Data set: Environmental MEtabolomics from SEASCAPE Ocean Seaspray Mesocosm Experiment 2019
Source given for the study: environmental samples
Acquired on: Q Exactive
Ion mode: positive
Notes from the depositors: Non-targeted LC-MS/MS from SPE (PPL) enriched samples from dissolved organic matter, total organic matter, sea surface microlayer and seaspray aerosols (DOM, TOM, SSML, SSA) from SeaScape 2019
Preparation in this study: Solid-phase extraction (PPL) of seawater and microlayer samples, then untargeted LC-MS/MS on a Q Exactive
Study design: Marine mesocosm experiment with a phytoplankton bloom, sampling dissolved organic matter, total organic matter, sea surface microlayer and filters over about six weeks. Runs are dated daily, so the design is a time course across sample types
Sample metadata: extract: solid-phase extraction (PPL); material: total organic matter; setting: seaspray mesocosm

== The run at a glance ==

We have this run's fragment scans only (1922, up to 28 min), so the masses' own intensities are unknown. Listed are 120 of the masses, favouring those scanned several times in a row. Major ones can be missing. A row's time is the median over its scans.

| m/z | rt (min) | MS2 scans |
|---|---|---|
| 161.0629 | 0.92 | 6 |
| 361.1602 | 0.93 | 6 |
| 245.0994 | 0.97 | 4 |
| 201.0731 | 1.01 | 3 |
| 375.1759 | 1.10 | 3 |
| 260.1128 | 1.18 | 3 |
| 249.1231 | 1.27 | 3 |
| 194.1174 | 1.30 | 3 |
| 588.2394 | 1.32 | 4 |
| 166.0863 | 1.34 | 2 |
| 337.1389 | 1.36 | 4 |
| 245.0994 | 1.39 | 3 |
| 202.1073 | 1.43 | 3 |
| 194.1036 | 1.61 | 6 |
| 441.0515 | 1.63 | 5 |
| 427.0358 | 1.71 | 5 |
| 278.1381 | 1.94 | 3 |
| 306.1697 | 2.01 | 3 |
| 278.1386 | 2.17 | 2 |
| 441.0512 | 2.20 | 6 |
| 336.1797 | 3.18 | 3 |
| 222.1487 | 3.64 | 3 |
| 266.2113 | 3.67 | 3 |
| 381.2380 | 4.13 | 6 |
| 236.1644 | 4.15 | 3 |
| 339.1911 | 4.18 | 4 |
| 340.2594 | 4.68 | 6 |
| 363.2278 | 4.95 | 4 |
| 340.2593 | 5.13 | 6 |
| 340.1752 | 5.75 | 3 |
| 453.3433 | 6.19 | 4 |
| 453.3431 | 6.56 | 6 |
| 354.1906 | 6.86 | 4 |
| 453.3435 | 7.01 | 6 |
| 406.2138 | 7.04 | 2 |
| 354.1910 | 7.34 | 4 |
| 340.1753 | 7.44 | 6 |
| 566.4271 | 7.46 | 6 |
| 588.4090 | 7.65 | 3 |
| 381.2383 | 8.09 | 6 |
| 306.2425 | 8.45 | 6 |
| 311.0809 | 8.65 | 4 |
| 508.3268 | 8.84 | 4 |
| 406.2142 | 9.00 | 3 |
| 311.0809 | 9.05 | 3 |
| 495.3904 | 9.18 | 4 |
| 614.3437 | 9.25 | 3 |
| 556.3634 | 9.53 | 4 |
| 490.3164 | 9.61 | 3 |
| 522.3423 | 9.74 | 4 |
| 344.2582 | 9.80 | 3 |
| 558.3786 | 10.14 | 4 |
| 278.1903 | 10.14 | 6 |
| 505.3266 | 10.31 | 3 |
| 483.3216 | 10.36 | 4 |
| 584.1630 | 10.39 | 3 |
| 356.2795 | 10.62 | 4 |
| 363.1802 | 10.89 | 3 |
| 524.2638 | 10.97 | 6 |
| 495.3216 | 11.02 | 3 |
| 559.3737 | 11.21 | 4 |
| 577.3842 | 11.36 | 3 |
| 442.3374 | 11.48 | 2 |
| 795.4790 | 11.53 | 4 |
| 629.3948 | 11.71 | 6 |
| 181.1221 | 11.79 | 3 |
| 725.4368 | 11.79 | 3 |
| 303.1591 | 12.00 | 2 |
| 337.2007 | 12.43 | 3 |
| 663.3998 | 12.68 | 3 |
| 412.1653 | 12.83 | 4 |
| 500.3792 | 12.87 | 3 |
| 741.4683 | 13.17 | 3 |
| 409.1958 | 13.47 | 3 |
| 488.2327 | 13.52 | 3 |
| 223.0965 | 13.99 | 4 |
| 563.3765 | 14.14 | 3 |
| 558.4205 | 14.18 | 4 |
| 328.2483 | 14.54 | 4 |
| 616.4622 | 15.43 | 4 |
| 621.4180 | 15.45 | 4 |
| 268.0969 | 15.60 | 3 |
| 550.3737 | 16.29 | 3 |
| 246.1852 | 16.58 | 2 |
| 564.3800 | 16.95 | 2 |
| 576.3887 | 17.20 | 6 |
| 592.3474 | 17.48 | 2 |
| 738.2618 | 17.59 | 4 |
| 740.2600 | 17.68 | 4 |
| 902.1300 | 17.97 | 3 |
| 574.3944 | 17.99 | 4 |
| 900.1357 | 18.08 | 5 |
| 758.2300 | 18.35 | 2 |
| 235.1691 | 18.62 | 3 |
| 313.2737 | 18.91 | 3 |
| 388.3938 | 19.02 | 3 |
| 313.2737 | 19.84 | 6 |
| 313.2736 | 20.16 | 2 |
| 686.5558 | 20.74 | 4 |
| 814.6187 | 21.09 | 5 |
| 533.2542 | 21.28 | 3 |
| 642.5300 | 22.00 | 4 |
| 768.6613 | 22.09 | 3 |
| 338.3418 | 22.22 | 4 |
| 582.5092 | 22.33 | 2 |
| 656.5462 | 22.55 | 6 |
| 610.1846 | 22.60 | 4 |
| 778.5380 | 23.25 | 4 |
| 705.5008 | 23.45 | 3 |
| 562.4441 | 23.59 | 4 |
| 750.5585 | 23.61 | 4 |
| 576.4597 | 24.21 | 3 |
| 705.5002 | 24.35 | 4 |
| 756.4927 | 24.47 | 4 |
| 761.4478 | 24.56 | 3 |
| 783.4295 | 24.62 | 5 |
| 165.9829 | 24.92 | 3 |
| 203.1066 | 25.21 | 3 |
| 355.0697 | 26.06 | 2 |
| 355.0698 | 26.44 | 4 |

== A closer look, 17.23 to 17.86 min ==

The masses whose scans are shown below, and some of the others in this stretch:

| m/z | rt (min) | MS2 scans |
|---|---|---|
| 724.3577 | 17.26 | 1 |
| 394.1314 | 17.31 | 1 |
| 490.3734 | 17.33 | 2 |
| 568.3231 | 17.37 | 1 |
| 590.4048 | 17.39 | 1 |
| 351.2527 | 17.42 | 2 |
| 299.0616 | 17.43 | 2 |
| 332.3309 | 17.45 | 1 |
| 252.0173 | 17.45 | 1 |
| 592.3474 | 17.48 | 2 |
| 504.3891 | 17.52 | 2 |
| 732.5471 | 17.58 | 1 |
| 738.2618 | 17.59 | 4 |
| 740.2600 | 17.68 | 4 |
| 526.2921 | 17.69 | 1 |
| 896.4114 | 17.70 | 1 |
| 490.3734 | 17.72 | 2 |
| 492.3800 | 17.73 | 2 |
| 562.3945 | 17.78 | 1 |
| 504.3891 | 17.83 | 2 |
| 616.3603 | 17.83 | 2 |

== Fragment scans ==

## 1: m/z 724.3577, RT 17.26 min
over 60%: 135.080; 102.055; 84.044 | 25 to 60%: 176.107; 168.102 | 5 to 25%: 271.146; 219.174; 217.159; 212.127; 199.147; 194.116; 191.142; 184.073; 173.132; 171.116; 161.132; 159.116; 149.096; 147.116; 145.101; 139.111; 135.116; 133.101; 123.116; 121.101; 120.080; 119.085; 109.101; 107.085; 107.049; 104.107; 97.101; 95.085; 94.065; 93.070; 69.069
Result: Small ions: 173.132 C13H17+, 171.116 C13H15+, 168.102 C9H14NO2+, 159.116 C12H15+, 149.096 C10H13O+, 147.116 C11H15+, 145.101 C11H13+, 135.116 C10H15+, 135.080 C9H11O+, 133.101 C10H13+, 121.101 C9H13+, 120.080 C8H10N+, 119.085 C9H11+, 109.101 C8H13+, 107.085 C8H11+, 107.049 C7H7O+, 104.107 C5H14NO+, 102.055 C4H8NO2+, 97.101 C7H13+, 95.085 C7H11+, 94.065 C6H8N+, 93.070 C7H9+, 84.044 C4H6NO+, 69.069 C5H9+. Possible markers: 104.107 (choline), 84.044 (glutamate or glutamine fragment). Candidate ion formulas, none certain: C33H58NO14S+, score 0.20. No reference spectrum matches.

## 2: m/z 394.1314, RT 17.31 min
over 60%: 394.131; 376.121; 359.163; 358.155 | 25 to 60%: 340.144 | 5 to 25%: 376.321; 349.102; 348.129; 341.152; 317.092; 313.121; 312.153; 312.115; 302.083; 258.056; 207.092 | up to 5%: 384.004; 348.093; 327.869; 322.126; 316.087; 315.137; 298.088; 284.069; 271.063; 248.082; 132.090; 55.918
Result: C22H21ClN3O2+; most likely C22H20ClN3O2 as [M+H]+. No structure assigned. Estimated probability 0.86.
Peaks:
  207.092: C14H11N2+ (C8H10ClNO2 lost)
  248.082: C15H10N3O+ (C7H11ClO lost)
  258.056: C14H11ClN2O+•
  271.063: C15H12ClN2O+ (C7H9NO lost)
  312.115: C19H19ClNO+ (C3H2N2O lost)
  317.092: C16H16ClN3O2+•
  340.144: C22H18N3O+
  341.152: C22H19N3O+•
  358.155: C22H20N3O2+ (HCl lost)
  359.163: C22H21N3O2+•
  376.121: C22H19ClN3O+ (H2O lost)
  394.131: precursor

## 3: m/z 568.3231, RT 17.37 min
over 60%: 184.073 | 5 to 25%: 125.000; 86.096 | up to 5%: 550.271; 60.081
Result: A weak lead: PC 18:1;O2, C26H50NO10P, [M+H]+. Estimated probability 0.89.
Peaks:
  86.096: C5H12N+
  125.000: C2H6O4P+
  184.073: C5H15NO4P+

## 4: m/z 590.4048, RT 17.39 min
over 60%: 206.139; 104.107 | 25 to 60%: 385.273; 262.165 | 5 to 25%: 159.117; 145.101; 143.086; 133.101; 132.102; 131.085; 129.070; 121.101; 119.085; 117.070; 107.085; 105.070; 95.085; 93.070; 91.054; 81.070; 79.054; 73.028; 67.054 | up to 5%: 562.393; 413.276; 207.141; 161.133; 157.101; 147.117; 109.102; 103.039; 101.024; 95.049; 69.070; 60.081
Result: The ion is C34H56NO7+. Estimated probability 0.97.
Peaks:
  60.081: C3H10N+
  67.054: C5H7+
  69.070: C5H9+
  73.028: C3H5O2+
  79.054: C6H7+
  81.070: C6H9+
  91.054: C7H7+
  93.070: C7H9+
  95.085: C7H11+
  101.024: C4H5O3+
  104.107: C5H14NO+
  105.070: C8H9+
  107.085: C8H11+
  109.102: C8H13+
  117.070: C9H9+
  119.085: C9H11+
  121.101: C9H13+
  129.070: C10H9+
  131.085: C10H11+
  132.102: C6H14NO2+
  133.101: C10H13+
  143.086: C11H11+
  145.101: C11H13+
  147.117: C11H15+
  159.117: C12H15+
  206.139: C9H20NO4+
  262.165: C12H24NO5+
  385.273: C25H37O3+

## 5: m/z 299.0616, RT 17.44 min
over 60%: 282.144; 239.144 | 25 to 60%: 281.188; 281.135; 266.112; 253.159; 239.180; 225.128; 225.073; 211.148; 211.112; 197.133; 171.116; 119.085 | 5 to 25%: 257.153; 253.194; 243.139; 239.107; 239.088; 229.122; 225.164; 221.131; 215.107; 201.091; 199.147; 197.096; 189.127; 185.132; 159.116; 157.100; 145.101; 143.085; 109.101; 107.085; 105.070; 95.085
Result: Small ions: 95.085 C7H11+. No confident formula. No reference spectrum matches.

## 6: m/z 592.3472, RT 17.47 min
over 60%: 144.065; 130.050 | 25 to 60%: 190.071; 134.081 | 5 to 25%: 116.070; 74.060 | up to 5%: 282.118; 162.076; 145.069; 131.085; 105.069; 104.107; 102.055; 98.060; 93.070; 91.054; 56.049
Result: Small ions: 144.065 C6H10NO3+, 134.081 C5H12NO3+, 130.050 C5H8NO3+, 116.070 C5H10NO2+, 74.060 C3H8NO+. Candidate ion formulas, none certain: C32H50NO9+, score 0.81. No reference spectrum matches.

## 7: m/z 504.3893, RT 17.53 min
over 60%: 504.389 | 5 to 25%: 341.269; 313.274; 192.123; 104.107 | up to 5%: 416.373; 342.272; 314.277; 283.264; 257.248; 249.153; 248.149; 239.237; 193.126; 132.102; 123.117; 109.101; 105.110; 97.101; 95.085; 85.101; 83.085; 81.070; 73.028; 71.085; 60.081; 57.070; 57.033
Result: Candidate ion formulas, none certain: C27H54NO7+, score 0.81. If C27H54NO7+: fragment formulas: 416.373 C24H50NO4+, 341.269 C20H37O4+, 313.274 C19H37O3+, 283.264 C18H35O2+, 257.248 C16H33O2+, 248.149 C11H22NO5+, 239.237 C16H31O+, 192.123 C8H18NO4+, 109.101 C8H13+, 95.085 C7H11+, 85.101 C6H13+, 83.085 C6H11+, 81.070 C6H9+, 73.028 C3H5O2+, 71.085 C5H11+, 57.070 C4H9+. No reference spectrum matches.

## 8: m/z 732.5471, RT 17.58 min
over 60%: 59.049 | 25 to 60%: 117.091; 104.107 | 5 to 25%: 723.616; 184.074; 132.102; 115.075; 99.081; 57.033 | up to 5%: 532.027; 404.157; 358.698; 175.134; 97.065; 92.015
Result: The ion is C36H78NO13+. Estimated probability 0.99. Likely class: Organooxygen compounds.
Peaks:
  57.033: C3H5O+
  59.049: C3H7O+
  99.081: C6H11O+
  115.075: C6H11O2+
  117.091: C6H13O2+
  175.134: C9H19O3+

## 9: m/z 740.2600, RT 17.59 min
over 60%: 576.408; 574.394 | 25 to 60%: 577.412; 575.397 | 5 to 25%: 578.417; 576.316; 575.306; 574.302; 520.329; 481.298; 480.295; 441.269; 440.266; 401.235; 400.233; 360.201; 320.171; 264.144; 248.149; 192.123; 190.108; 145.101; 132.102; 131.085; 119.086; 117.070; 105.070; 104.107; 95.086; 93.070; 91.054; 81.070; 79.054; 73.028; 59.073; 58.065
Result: Small ions: 145.101 C11H13+, 132.102 C6H14NO2+, 131.085 C10H11+, 119.086 C9H11+, 117.070 C9H9+, 105.070 C8H9+, 104.107 C5H14NO+, 95.086 C7H11+, 93.070 C7H9+, 91.054 C7H7+, 81.070 C6H9+, 79.054 C6H7+, 73.028 C3H5O2+, 58.065 C3H8N+. Possible markers: 104.107 (choline). No confident formula. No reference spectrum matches.

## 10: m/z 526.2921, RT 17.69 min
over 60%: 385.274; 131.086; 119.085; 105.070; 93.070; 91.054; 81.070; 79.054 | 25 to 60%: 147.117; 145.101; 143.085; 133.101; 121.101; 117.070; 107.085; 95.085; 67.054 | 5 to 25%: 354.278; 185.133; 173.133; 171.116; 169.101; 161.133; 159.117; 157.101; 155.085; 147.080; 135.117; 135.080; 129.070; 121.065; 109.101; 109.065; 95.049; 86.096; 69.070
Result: Level 3: LPE 22:6 | C27H44NO7P | [M+H]+. Double-bond position and branching are not determined.
Peaks:
  67.054: C5H7+
  69.070: C5H9+
  79.054: C6H7+
  81.070: C6H9+
  91.054: C7H7+
  93.070: C7H9+
  95.049: C6H7O+
  95.085: C7H11+
  105.070: C8H9+
  107.085: C8H11+
  109.065: C7H9O+
  109.101: C8H13+
  117.070: C9H9+
  119.085: C9H11+
  121.065: C8H9O+
  121.101: C9H13+
  129.070: C10H9+
  131.086: C10H11+
  133.101: C10H13+
  135.080: C9H11O+
  135.117: C10H15+
  143.085: C11H11+
  145.101: C11H13+
  147.080: C10H11O+
  147.117: C11H15+
  155.085: C12H11+
  157.101: C12H13+
  159.117: C12H15+
  161.133: C12H17+
  169.101: C13H13+
  171.116: C13H15+
  173.133: C13H17+
  185.133: C14H17+
  354.278: C24H36NO+ (C3H9O6P lost)
  385.274: C25H37O3+ (C2H8NO4P lost)

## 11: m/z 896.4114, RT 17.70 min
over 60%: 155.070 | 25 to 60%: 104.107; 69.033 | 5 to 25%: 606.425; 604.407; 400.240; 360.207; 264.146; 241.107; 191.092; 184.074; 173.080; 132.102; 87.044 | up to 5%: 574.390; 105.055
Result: The ion is C40H66NO21+. A better scan would help confirm this. Estimated probability 0.90.
Peaks:
  69.033: C4H5O+
  87.044: C4H7O2+
  105.055: C4H9O3+
  155.070: C8H11O3+
  173.080: C8H13O4+
  191.092: C8H15O5+
  241.107: C12H17O5+
  574.390: C37H52NO4+
  604.407: C31H58NO10+

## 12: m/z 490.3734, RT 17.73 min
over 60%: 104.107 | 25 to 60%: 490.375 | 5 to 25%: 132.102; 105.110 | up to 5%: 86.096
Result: Likely LDGCC 16:0, CCCCCCCCCCCCCCCC(=O)OCC(O)COC(OCC[N+](C)(C)C)C(=O)[O-] or a close isomer (C26H51NO7, [M+H]+). Estimated probability 0.84.
Peaks:
  104.107: C5H14NO+
  132.102: C6H14NO2+
  490.375: precursor

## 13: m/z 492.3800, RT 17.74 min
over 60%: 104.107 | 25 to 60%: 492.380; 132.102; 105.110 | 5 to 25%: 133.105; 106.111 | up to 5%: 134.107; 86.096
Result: Likely LDGCC 16:0, CCCCCCCCCCCCCCCC(=O)OCC(O)COC(OCC[N+](C)(C)C)C(=O)[O-] or a close isomer (C26H51NO7, [M+H]+). The selected precursor is its M+2 isotope peak. Estimated probability 0.72.

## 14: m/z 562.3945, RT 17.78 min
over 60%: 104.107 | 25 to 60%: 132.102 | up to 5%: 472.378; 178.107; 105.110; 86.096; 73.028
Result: Candidate ion formulas, none certain: C29H56NO9+, score 0.77. If C29H56NO9+: fragments: 178.107 C7H16NO4+, 132.102 C6H14NO2+, 104.107 C5H14NO+, 86.096 C5H12N+. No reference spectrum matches.

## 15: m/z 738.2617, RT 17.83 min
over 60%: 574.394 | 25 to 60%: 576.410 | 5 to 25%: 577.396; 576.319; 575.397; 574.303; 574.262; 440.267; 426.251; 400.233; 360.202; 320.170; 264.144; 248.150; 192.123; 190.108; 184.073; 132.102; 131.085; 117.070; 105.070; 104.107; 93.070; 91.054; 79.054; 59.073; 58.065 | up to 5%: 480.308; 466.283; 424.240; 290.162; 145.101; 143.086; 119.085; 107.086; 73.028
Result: Small ions: 132.102 C6H14NO2+, 131.085 C10H11+, 117.070 C9H9+, 105.070 C8H9+, 104.107 C5H14NO+, 93.070 C7H9+, 91.054 C7H7+, 79.054 C6H7+, 58.065 C3H8N+. Possible markers: 104.107 (choline). No confident formula. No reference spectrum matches.

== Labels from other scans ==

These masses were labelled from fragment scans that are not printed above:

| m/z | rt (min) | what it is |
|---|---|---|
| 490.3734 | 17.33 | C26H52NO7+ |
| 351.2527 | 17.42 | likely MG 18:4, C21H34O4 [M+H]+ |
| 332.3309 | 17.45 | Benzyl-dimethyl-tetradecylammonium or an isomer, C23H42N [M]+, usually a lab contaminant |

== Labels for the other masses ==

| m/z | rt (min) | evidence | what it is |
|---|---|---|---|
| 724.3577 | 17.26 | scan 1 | unknown |
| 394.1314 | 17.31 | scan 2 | probably C22H20ClN3O2 [M+H]+ |
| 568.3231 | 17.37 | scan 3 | tentatively PC 18:1;O2, C26H50NO10P [M+H]+ |
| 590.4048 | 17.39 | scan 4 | C34H56NO7+ |
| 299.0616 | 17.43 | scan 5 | unknown |
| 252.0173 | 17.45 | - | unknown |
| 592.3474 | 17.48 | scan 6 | unknown |
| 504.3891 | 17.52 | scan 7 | unknown |
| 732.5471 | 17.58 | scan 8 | C36H78NO13+ |
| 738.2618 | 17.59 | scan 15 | unknown |
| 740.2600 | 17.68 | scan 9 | unknown |
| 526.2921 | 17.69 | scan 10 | LPE 22:6, C27H44NO7P [M+H]+ |
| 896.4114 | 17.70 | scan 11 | probably C40H66NO21+ |
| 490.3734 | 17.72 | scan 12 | likely LDGCC 16:0 or an isomer, C26H51NO7 [M+H]+ |
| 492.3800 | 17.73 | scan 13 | perhaps an isotope peak of C26H52NO7+ |
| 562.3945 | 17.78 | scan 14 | unknown |
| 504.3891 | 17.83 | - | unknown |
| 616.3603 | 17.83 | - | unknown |